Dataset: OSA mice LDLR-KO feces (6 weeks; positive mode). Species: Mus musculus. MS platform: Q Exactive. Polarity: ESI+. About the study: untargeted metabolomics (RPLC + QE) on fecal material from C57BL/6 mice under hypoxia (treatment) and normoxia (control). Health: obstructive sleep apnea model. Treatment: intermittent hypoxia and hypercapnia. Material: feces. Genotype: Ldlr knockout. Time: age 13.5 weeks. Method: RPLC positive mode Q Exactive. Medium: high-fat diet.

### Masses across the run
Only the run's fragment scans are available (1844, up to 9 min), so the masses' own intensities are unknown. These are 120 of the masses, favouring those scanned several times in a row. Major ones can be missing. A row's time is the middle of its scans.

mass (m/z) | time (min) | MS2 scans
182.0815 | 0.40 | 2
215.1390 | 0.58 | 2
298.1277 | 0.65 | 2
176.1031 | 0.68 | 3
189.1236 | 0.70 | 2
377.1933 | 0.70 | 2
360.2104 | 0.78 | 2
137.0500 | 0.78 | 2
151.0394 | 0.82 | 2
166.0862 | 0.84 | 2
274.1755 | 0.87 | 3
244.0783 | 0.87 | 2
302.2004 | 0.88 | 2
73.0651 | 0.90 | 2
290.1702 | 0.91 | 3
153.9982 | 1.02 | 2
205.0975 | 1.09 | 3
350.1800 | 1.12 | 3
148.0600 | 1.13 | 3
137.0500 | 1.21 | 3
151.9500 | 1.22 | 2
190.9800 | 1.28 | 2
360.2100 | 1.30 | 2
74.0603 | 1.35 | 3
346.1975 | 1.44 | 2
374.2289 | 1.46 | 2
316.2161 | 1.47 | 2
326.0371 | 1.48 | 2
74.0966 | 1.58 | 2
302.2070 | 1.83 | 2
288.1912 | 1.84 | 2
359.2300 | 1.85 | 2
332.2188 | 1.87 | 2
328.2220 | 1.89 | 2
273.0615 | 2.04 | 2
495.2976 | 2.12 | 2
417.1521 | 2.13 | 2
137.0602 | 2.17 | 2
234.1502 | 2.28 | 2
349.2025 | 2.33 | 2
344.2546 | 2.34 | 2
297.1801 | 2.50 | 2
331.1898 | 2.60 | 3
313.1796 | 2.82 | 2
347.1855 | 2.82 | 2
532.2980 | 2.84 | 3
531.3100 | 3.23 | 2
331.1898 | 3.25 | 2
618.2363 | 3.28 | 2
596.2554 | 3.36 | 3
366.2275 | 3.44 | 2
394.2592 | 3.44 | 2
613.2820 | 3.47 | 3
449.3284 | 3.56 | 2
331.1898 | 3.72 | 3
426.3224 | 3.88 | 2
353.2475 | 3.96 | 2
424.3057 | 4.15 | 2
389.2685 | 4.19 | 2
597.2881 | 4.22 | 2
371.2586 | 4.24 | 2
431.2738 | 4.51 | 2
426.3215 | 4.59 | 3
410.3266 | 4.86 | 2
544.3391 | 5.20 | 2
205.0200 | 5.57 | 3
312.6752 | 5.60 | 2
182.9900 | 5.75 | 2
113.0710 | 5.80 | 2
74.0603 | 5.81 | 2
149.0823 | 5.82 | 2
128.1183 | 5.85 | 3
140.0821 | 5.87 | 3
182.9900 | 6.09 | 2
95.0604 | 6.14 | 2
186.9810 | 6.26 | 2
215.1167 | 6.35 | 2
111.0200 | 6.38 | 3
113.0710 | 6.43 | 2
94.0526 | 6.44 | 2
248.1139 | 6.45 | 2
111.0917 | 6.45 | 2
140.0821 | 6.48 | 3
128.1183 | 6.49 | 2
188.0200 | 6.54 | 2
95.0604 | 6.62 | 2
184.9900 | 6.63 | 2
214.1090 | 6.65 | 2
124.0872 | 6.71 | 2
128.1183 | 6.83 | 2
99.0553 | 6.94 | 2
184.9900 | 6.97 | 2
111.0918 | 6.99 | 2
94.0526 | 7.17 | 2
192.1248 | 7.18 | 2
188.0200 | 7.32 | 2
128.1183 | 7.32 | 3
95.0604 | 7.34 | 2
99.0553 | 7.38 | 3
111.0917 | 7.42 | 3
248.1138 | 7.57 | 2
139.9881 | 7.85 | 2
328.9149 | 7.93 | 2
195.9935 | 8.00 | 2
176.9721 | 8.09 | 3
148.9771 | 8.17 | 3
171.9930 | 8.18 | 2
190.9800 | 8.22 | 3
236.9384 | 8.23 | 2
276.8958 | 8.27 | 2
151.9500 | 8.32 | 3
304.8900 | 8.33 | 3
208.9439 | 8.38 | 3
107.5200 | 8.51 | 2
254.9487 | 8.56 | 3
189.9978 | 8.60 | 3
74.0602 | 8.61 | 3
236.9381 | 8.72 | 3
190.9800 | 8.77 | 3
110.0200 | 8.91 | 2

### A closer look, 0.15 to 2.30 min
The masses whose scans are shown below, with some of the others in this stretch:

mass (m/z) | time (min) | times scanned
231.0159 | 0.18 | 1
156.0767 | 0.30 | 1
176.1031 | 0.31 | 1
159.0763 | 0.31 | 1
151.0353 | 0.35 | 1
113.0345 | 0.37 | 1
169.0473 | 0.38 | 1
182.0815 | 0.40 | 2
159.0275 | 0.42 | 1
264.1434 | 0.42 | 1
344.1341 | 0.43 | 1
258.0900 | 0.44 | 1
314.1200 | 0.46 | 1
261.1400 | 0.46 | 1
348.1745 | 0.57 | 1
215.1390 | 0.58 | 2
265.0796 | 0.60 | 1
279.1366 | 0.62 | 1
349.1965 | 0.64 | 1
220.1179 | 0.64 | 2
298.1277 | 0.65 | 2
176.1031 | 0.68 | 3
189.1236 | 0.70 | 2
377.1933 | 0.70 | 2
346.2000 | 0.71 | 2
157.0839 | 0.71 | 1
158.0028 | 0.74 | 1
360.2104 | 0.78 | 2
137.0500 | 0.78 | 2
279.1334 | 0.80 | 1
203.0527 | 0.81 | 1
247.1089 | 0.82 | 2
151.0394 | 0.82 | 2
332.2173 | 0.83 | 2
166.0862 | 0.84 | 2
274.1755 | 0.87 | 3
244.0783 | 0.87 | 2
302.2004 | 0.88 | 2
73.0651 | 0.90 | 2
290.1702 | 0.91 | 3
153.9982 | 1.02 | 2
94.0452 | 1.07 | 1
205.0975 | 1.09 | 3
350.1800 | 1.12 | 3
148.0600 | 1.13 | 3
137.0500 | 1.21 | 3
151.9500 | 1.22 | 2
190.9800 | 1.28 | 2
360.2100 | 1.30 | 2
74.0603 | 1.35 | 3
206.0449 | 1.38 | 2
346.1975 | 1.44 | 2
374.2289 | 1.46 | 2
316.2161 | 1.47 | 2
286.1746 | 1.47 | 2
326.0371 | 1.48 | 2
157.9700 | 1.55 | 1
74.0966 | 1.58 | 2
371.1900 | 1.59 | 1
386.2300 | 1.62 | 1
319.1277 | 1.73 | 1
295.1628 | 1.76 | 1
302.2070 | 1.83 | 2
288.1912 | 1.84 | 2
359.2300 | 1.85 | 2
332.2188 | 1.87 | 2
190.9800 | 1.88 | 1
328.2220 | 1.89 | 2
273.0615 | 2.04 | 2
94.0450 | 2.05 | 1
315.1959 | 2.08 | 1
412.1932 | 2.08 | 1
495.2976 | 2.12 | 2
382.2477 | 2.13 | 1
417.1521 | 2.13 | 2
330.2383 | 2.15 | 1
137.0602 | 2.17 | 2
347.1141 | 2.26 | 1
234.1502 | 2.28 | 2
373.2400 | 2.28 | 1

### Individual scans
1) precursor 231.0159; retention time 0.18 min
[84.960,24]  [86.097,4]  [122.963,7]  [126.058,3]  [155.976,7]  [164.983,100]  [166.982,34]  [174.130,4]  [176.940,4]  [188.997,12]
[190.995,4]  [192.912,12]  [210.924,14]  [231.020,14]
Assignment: Reads as inorganic or metal-containing ion. Estimated probability 0.80.

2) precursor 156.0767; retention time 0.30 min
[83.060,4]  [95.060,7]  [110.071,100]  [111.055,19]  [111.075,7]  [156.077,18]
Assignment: Level 2: histidine | C6H9N3O2 | [M+H]+ | NC(Cc1cnc[nH]1)C(=O)O.
Assigned peaks: 83.060 C4H7N2+ from *Cc1cnc[nH]1 | 95.060 C5H7N2+ | 110.071 C5H8N3+ histidine immonium | 156.077 C6H10N3O2+ precursor

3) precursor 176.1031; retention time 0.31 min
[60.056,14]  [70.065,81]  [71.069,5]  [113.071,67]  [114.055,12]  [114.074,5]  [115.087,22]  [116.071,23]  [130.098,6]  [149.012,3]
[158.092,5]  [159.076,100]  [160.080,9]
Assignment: Putatively Citrulline (C6H13N3O3, [M+H]+): C(N)(=O)NCCCC(N)C(=O)O.
Assigned peaks: 70.065 C4H8N+ | 113.071 C5H9N2O+ | 114.055 C5H8NO2+ | 115.087 C5H11N2O+ | 116.071 C5H10NO2+ from *CCCC(N)C(=O)O | 130.098 C5H12N3O+ | 159.076 C6H11N2O3+

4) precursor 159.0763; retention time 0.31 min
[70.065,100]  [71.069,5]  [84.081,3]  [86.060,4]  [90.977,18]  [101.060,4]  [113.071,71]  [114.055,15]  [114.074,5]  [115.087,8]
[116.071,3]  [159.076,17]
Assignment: Comes out with scan 3, and the two masses fit one molecule, C6H13N3O3, as [M+H]+ there and [M+H-NH3]+ here. The ion is then C6H11N2O3+.
Assigned peaks: 70.065 C4H8N+ | 86.060 C4H8NO+ | 113.071 C5H9N2O+ | 114.055 C5H8NO2+ | 115.087 C5H11N2O+ | 159.076 C6H11N2O3+ precursor

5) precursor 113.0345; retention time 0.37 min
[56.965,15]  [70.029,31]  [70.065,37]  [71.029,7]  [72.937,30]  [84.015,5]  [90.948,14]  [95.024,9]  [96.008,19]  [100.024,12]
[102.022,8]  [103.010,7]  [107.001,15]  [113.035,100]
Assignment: Likely formula C4H4N2O2 ([M+H]+, ion C4H5N2O2+).

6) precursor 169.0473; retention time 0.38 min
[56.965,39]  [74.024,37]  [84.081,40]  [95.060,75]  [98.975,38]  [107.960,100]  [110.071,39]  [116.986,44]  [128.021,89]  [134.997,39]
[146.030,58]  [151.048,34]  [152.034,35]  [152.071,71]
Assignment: Small ions: 95.060 C5H7N2+, 74.024 C2H4NO2+. Formula: undetermined. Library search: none.

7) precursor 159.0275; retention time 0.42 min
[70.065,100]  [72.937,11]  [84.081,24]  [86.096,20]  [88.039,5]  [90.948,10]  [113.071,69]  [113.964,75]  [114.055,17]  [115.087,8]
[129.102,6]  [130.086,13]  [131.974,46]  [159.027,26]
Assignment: Tentative composition C5H4N4NaO+. Another ion of the same compound would help confirm this. Much of the strong signal is not assigned to this ion.

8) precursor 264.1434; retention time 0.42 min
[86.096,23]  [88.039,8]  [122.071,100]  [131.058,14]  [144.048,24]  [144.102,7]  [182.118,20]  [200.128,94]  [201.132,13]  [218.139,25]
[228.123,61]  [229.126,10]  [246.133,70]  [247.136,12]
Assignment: Likely formula C11H21NO6 ([M+H]+, ion C11H22NO6+). Estimated probability 0.98. Likely class: Carboxylic acids and derivatives.
Chance of each structure for C11H21NO6 [M+H]+: CC(C)CC(NCC(=O)C(O)C(O)CO)C(=O)O, p=0.19 | CC(C)CC(NCC1(O)OCC(O)C1O)C(=O)O (in silico), p=0.06 | something else, p=0.75
Assigned peaks: 86.096 C5H12N+ | 88.039 C3H6NO2+ | 144.102 C7H14NO2+ | 182.118 C10H16NO2+ | 200.128 C10H18NO3+ | 218.139 C10H20NO4+ | 228.123 C11H18NO4+ | 246.133 C11H20NO5+

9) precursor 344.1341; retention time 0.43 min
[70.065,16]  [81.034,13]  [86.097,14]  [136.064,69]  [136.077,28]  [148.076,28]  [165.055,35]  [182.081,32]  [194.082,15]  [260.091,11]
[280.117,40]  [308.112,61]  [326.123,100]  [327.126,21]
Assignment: [M+H]+ of C15H21NO8; probably N-Fructosyl tyrosine, O=C(O)C(Cc1ccc(O)cc1)NCC1(O)OC(CO)C(O)C1O or a near isomer. Estimated probability 0.88.
Chance of each structure for C15H21NO8 [M+H]+: N-Fructosyl tyrosine, O=C(O)C(Cc1ccc(O)cc1)NCC1(O)OC(CO)C(O)C1O, p=0.27 | N-(1-deoxy-fructopyranos-1-yl)-tyrosine betaine, O=C(O)C(Cc1ccc(O)cc1)NCC1(O)OCC(O)C(O)C1O, p=0.15 | O=C(O)C(Cc1ccc(O)cc1)NCC(=O)C(O)C(O)C(O)CO, p=0.03 | something else, p=0.55
Assigned peaks: 70.065 C4H8N+ | 81.034 C5H5O+ | 86.097 C5H12N+ | 148.076 C9H10NO+ | 165.055 C9H9O3+ | 182.081 C9H12NO3+ | 194.082 C10H12NO3+ | 260.091 C14H14NO4+ | 280.117 C14H18NO5+ | 308.112 C15H18NO6+ | 326.123 C15H20NO7+

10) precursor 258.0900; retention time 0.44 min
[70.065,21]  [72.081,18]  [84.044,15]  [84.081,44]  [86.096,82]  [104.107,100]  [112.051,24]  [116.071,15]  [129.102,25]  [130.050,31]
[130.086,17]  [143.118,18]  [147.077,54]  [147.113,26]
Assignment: Small ions: 147.077 C5H11N2O3+, 143.118 C7H15N2O+, 130.086 C6H12NO2+, 130.050 C5H8NO3+, 116.071 C5H10NO2+, 112.051 C4H6N3O+, 104.107 C5H14NO+, 86.096 C5H12N+, 84.081 C5H10N+, 84.044 C4H6NO+, 72.081 C4H10N+, 70.065 C4H8N+. Commonly read as 104.107 (choline), 84.081 (lysine or pipecolate immonium), 70.065 (proline immonium), though other structures fit. Candidate ion formulas, none certain: C10H16N3O3S+, score 0.19. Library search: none.

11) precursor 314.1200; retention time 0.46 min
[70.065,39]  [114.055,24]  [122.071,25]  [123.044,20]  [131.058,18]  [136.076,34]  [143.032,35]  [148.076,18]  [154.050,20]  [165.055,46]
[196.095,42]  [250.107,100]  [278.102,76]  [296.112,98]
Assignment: Tentative composition C12H21NNaO7+. Another ion of the same compound would help confirm this. Estimated probability 0.66.
Assigned peaks: 70.065 C4H8N+ | 114.055 C5H8NO2+ | 123.044 C7H7O2+ | 136.076 C8H10NO+ | 143.032 C4H8NaO4+ | 148.076 C9H10NO+ | 154.050 C7H8NO3+ | 165.055 C9H9O3+ | 196.095 C8H15NNaO3+ | 296.112 C12H19NNaO6+

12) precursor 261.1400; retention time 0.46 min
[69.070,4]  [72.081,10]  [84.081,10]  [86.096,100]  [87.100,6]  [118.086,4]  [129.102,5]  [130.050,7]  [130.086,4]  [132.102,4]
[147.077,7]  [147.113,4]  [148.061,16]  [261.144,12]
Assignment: Small ions: 129.102 C6H13N2O+, 86.096 C5H12N+, 84.081 C5H10N+, 72.081 C4H10N+. Commonly read as 86.096 (leucine or isoleucine immonium), though other structures fit. Candidate ion formulas, none certain: C18H17N2+, score 0.11. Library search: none.

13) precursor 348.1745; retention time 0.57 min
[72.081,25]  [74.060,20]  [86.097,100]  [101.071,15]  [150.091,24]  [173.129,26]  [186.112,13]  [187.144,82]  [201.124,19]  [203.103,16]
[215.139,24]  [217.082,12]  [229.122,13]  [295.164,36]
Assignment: Likely formula C14H25N3O7 ([M+H]+, ion C14H26N3O7+). Estimated probability 0.98. Likely class: Polypeptides.
Assigned peaks: 72.081 C4H10N+ | 74.060 C3H8NO+ | 86.097 C5H12N+ | 101.071 C4H9N2O+ | 150.091 C9H12NO+ | 173.129 C8H17N2O2+ | 186.112 C9H16NO3+ | 187.144 C9H19N2O2+ | 201.124 C9H17N2O3+ | 203.103 C8H15N2O4+ | 215.139 C10H19N2O3+ | 217.082 C8H13N2O5+ | 229.122 C13H15N3O+•

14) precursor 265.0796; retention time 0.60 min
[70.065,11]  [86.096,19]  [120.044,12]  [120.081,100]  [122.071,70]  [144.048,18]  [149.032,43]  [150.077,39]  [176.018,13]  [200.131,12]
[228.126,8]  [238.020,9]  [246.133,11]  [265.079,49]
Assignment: [M+Na]+ of C10H14N2O5, probably Thymidine, Cc1cn(C2CC(O)C(CO)O2)c(=O)[nH]c1=O. Estimated probability 0.71.
Chance of each structure for C10H14N2O5 [M+Na]+: Thymidine, Cc1cn(C2CC(O)C(CO)O2)c(=O)[nH]c1=O, p=0.71 | Cc1cn(C2OCC(O)C2CO)c(=O)nc1O, p=0.07 | something else, p=0.22
Assigned peaks: 70.065 C4H8N+ | 86.096 C5H12N+ | 120.044 C7H6NO+ | 120.081 C8H10N+ | 149.032 C5H6N2NaO2+ | 176.018 C6H5N2NaO3+• | 265.079 C10H14N2NaO5+ precursor

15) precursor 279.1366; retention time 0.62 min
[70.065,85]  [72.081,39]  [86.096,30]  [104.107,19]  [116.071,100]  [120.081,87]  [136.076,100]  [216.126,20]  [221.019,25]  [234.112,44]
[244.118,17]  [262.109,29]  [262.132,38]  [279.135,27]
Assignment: Losses from the precursor: NH3 to 262.109. Small ions: 120.081 C8H10N+, 116.071 C5H10NO2+, 104.107 C5H14NO+, 86.096 C5H12N+, 72.081 C4H10N+, 70.065 C4H8N+. Commonly read as 120.081 (phenylalanine immonium), 104.107 (choline), 86.096 (leucine or isoleucine immonium), though other structures fit. Candidate ion formulas, none certain: C11H23N2O4S+, score 0.35. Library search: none.

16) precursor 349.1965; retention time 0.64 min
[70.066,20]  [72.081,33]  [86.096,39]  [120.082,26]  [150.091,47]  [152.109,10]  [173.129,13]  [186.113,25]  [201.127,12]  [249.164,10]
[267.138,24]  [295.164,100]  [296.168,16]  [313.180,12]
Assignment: Likely formula C15H28N2O7 ([M+H]+, ion C15H29N2O7+). This scan alone may not settle the call. Estimated probability 0.87.
Assigned peaks: 70.066 C4H8N+ | 72.081 C4H10N+ | 86.096 C5H12N+ | 150.091 C9H12NO+ | 173.129 C8H17N2O2+ | 186.113 C9H16NO3+ | 201.127 C14H17O+ | 295.164 C15H23N2O4+

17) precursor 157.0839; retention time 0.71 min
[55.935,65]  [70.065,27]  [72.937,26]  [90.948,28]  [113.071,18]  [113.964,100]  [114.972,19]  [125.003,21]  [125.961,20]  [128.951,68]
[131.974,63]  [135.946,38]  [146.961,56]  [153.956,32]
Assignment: Small ions: 113.071 C5H9N2O+. Formula: undetermined. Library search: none.

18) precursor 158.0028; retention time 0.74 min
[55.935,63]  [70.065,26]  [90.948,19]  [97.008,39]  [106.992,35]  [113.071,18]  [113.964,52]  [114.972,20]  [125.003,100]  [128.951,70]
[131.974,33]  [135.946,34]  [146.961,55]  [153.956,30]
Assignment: Reads as inorganic or metal-containing ion. This scan alone may not settle the call. Estimated probability 0.78.

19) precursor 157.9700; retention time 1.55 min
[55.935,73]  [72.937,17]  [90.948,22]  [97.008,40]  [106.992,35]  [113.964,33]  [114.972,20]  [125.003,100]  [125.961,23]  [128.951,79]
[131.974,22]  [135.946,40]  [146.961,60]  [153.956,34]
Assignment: Reads as inorganic or metal-containing ion. Estimated probability 0.80.

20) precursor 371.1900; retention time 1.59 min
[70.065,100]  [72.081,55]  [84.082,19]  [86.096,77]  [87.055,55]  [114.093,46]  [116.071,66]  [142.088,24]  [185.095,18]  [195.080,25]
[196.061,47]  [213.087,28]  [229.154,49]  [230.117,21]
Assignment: Likely formula C16H26N4O6 ([M+H]+, ion C16H27N4O6+). Estimated probability 0.99.
Chance of each structure for C16H26N4O6 [M+H]+: CC(=O)NC(C(=O)NC(CC(N)=O)C(=O)N1CCCC1C(=O)O)C(C)C (in silico), p=0.10 | something else, p=0.90
Assigned peaks: 70.065 C4H8N+ | 72.081 C4H10N+ | 84.082 C5H10N+ | 86.096 C5H12N+ | 87.055 C3H7N2O+ | 116.071 C5H10NO2+ | 185.095 C11H11N3+• | 195.080 C14H11O+ | 196.061 C9H10NO4+ | 213.087 C9H13N2O4+ | 229.154 C11H21N2O3+ | 230.117 C14H16NO2+

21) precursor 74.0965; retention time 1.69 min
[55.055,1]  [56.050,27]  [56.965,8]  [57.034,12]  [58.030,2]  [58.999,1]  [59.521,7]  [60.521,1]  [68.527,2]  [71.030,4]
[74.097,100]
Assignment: Tentative composition C4H12N+.

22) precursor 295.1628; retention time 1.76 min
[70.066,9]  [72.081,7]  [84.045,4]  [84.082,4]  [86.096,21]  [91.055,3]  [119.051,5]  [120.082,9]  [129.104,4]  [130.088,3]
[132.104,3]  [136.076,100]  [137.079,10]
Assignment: H-Tyr-Ile-OH, CCC(C)C(NC(=O)C(N)Cc1ccc(O)cc1)C(=O)O or a close isomer (C15H22N2O4, [M+H]+). Estimated probability 0.93. Likely class: Carboxylic acids and derivatives.
Chance of each structure for C15H22N2O4 [M+H]+: H-Tyr-Ile-OH, CCC(C)C(NC(=O)C(N)Cc1ccc(O)cc1)C(=O)O, p=0.16 | H-Tyr-Leu-OH, CC(C)CC(NC(=O)C(N)Cc1ccc(O)cc1)C(=O)O, p=0.09 | something else, p=0.75
Assigned peaks: 70.066 C4H8N+ | 72.081 C4H10N+ | 84.082 C5H10N+ | 86.096 C5H12N+ | 136.076 C8H10NO+

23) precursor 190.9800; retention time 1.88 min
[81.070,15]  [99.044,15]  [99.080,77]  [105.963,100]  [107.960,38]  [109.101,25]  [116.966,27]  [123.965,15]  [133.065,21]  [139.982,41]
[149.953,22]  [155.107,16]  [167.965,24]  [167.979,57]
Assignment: Reads as inorganic or metal-containing ion. Estimated probability 0.80.

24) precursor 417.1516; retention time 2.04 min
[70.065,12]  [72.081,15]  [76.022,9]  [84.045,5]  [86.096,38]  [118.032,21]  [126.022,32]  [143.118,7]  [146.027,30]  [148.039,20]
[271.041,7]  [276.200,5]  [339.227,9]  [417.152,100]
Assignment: Small ions: 143.118 C7H15N2O+, 86.096 C5H12N+, 84.045 C4H6NO+, 72.081 C4H10N+, 70.065 C4H8N+. Commonly read as 86.096 (leucine or isoleucine immonium), 70.065 (proline immonium), though other structures fit. Candidate ion formulas, none certain: C18H29N2O5S2+, score 0.27. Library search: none.

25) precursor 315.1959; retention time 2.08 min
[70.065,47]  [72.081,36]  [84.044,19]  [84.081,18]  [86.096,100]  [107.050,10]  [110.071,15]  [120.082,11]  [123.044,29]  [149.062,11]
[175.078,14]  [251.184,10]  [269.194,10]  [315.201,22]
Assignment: Small ions: 110.071 C5H8N3+, 86.096 C5H12N+, 84.081 C5H10N+, 84.044 C4H6NO+, 72.081 C4H10N+, 70.065 C4H8N+. Commonly read as 110.071 (histidine immonium), 86.096 (leucine or isoleucine immonium), 84.081 (lysine or pipecolate immonium), though other structures fit. Formula: undetermined. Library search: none.

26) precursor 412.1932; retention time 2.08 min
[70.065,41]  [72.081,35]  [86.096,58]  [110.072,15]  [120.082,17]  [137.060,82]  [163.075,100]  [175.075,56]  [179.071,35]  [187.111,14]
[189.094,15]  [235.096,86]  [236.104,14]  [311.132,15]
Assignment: The ion is C20H30NO8+. Estimated probability 0.98.
Assigned peaks: 137.060 C8H9O2+ | 163.075 C10H11O2+ | 175.075 C11H11O2+ | 179.071 C10H11O3+ | 235.096 C13H15O4+ | 236.104 C13H16O4+•

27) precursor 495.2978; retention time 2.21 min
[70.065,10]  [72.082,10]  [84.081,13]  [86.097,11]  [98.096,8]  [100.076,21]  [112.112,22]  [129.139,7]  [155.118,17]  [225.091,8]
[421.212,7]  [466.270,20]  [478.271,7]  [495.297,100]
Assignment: Likely formula C28H38N4O4 ([M+H]+, ion C28H39N4O4+). Estimated probability 0.93. Likely class: Macrolactams.
Chance of each structure for C28H38N4O4 [M+H]+: O=C1CC2NCCCNCCCCN(CCCN1)C(=O)CCc1ccc(O)c(c1)Oc1ccc2cc1 (in silico), p=0.17 | O=C1CC2NCCCNCCCCN(CCCN1)C(=O)C(Cc1ccc(O)cc1)c1cc2ccc1O (in silico), p=0.03 | something else, p=0.80
Assigned peaks: 70.065 C4H8N+ | 72.082 C4H10N+ | 84.081 C5H10N+ | 86.097 C5H12N+ | 98.096 C6H12N+ | 100.076 C5H10NO+ | 112.112 C7H14N+ | 129.139 C7H17N2+ | 155.118 C8H15N2O+ | 225.091 C15H13O2+ | 421.212 C25H29N2O4+ | 466.270 C27H36N3O4+ | 478.271 C28H36N3O4+ | 495.297 C28H39N4O4+ precursor

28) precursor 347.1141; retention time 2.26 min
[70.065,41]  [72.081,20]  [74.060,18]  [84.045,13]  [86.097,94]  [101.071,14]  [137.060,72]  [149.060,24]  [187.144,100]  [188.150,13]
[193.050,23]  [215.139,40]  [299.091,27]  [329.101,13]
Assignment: Small ions: 101.071 C4H9N2O+, 86.097 C5H12N+, 84.045 C4H6NO+, 74.060 C3H8NO+, 72.081 C4H10N+, 70.065 C4H8N+. Commonly read as 86.097 (leucine or isoleucine immonium), 70.065 (proline immonium), though other structures fit. Formula: undetermined. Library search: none.

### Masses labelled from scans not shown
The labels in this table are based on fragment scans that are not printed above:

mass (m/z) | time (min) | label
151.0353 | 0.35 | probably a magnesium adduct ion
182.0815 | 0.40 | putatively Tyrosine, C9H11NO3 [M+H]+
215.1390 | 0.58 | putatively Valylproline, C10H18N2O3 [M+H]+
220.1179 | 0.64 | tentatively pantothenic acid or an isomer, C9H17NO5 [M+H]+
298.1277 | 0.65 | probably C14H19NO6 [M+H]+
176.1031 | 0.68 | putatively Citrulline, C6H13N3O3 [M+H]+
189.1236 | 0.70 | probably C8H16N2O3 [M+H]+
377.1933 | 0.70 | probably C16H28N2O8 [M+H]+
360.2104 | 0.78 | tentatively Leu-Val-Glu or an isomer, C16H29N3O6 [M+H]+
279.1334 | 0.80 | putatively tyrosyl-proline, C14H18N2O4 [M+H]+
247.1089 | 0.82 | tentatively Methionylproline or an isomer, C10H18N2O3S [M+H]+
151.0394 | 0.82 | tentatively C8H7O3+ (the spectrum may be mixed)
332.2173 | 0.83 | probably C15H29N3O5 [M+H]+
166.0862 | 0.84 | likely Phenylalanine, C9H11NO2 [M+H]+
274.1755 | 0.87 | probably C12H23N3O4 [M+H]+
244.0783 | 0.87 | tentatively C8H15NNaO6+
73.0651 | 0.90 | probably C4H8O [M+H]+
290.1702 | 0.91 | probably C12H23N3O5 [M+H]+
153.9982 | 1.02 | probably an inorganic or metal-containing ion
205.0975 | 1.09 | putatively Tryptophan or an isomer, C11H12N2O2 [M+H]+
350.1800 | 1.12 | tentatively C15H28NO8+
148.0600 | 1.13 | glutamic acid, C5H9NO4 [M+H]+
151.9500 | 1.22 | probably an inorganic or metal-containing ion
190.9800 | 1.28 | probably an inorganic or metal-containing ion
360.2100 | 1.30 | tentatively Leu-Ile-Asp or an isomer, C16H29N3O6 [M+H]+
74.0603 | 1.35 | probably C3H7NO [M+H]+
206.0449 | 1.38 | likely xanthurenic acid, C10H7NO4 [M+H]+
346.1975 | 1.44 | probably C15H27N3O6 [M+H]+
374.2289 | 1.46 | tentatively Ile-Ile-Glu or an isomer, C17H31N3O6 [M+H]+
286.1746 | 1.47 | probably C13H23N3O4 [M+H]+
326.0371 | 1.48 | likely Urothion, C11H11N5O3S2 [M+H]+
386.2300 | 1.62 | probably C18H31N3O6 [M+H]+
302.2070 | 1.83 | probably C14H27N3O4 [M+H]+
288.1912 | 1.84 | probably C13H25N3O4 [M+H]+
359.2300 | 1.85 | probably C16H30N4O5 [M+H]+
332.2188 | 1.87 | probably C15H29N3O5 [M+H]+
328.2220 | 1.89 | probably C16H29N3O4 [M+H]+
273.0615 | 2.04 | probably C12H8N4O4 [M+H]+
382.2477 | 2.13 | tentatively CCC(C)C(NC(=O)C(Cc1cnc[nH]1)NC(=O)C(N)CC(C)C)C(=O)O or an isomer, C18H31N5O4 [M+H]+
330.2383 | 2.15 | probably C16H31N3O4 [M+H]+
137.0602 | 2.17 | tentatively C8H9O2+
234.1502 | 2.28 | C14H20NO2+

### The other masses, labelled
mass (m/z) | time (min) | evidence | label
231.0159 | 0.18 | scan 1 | probably an inorganic or metal-containing ion
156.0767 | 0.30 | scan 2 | putatively histidine, C6H9N3O2 [M+H]+
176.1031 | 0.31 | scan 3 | putatively Citrulline, C6H13N3O3 [M+H]+
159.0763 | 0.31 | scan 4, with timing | probably [M+H-NH3]+ of the molecule that gives 176.1031 (putatively Citrulline)
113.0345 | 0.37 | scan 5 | probably C4H4N2O2 [M+H]+
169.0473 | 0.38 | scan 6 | unlabelled
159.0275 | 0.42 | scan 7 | tentatively C5H4N4NaO+ (the spectrum may be mixed)
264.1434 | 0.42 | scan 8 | probably C11H21NO6 [M+H]+
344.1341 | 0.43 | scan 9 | likely N-Fructosyl tyrosine or an isomer, C15H21NO8 [M+H]+
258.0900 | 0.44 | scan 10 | unlabelled
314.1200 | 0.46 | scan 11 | tentatively C12H21NNaO7+
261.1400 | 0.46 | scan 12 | unlabelled
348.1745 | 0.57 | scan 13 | probably C14H25N3O7 [M+H]+
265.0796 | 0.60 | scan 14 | likely Thymidine, C10H14N2O5 [M+Na]+
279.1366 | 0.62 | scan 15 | unlabelled
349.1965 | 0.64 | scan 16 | probably C15H28N2O7 [M+H]+
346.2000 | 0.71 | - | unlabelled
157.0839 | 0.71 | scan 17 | unlabelled
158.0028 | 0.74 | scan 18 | probably an inorganic or metal-containing ion
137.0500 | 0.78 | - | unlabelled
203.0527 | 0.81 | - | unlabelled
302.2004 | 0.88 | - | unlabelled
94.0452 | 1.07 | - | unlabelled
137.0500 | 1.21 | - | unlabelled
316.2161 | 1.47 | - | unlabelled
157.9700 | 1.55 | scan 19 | probably an inorganic or metal-containing ion
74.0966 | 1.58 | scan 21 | tentatively C4H12N+
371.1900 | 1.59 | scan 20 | probably C16H26N4O6 [M+H]+
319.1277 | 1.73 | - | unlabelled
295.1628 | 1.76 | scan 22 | H-Tyr-Ile-OH or an isomer, C15H22N2O4 [M+H]+
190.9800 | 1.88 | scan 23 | probably an inorganic or metal-containing ion
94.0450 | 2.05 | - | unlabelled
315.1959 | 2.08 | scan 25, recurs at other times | unlabelled (perhaps background, or a peak's tail)
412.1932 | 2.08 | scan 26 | C20H30NO8+
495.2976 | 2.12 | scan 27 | probably C28H38N4O4 [M+H]+
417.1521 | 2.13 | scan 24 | unlabelled
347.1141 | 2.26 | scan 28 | unlabelled
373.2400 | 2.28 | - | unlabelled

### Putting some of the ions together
- At 0.31 min, 2 masses probably come from one molecule, putatively Citrulline (C6H13N3O3): 176.1031 [M+H]+ and 159.0763 [M+H-NH3]+.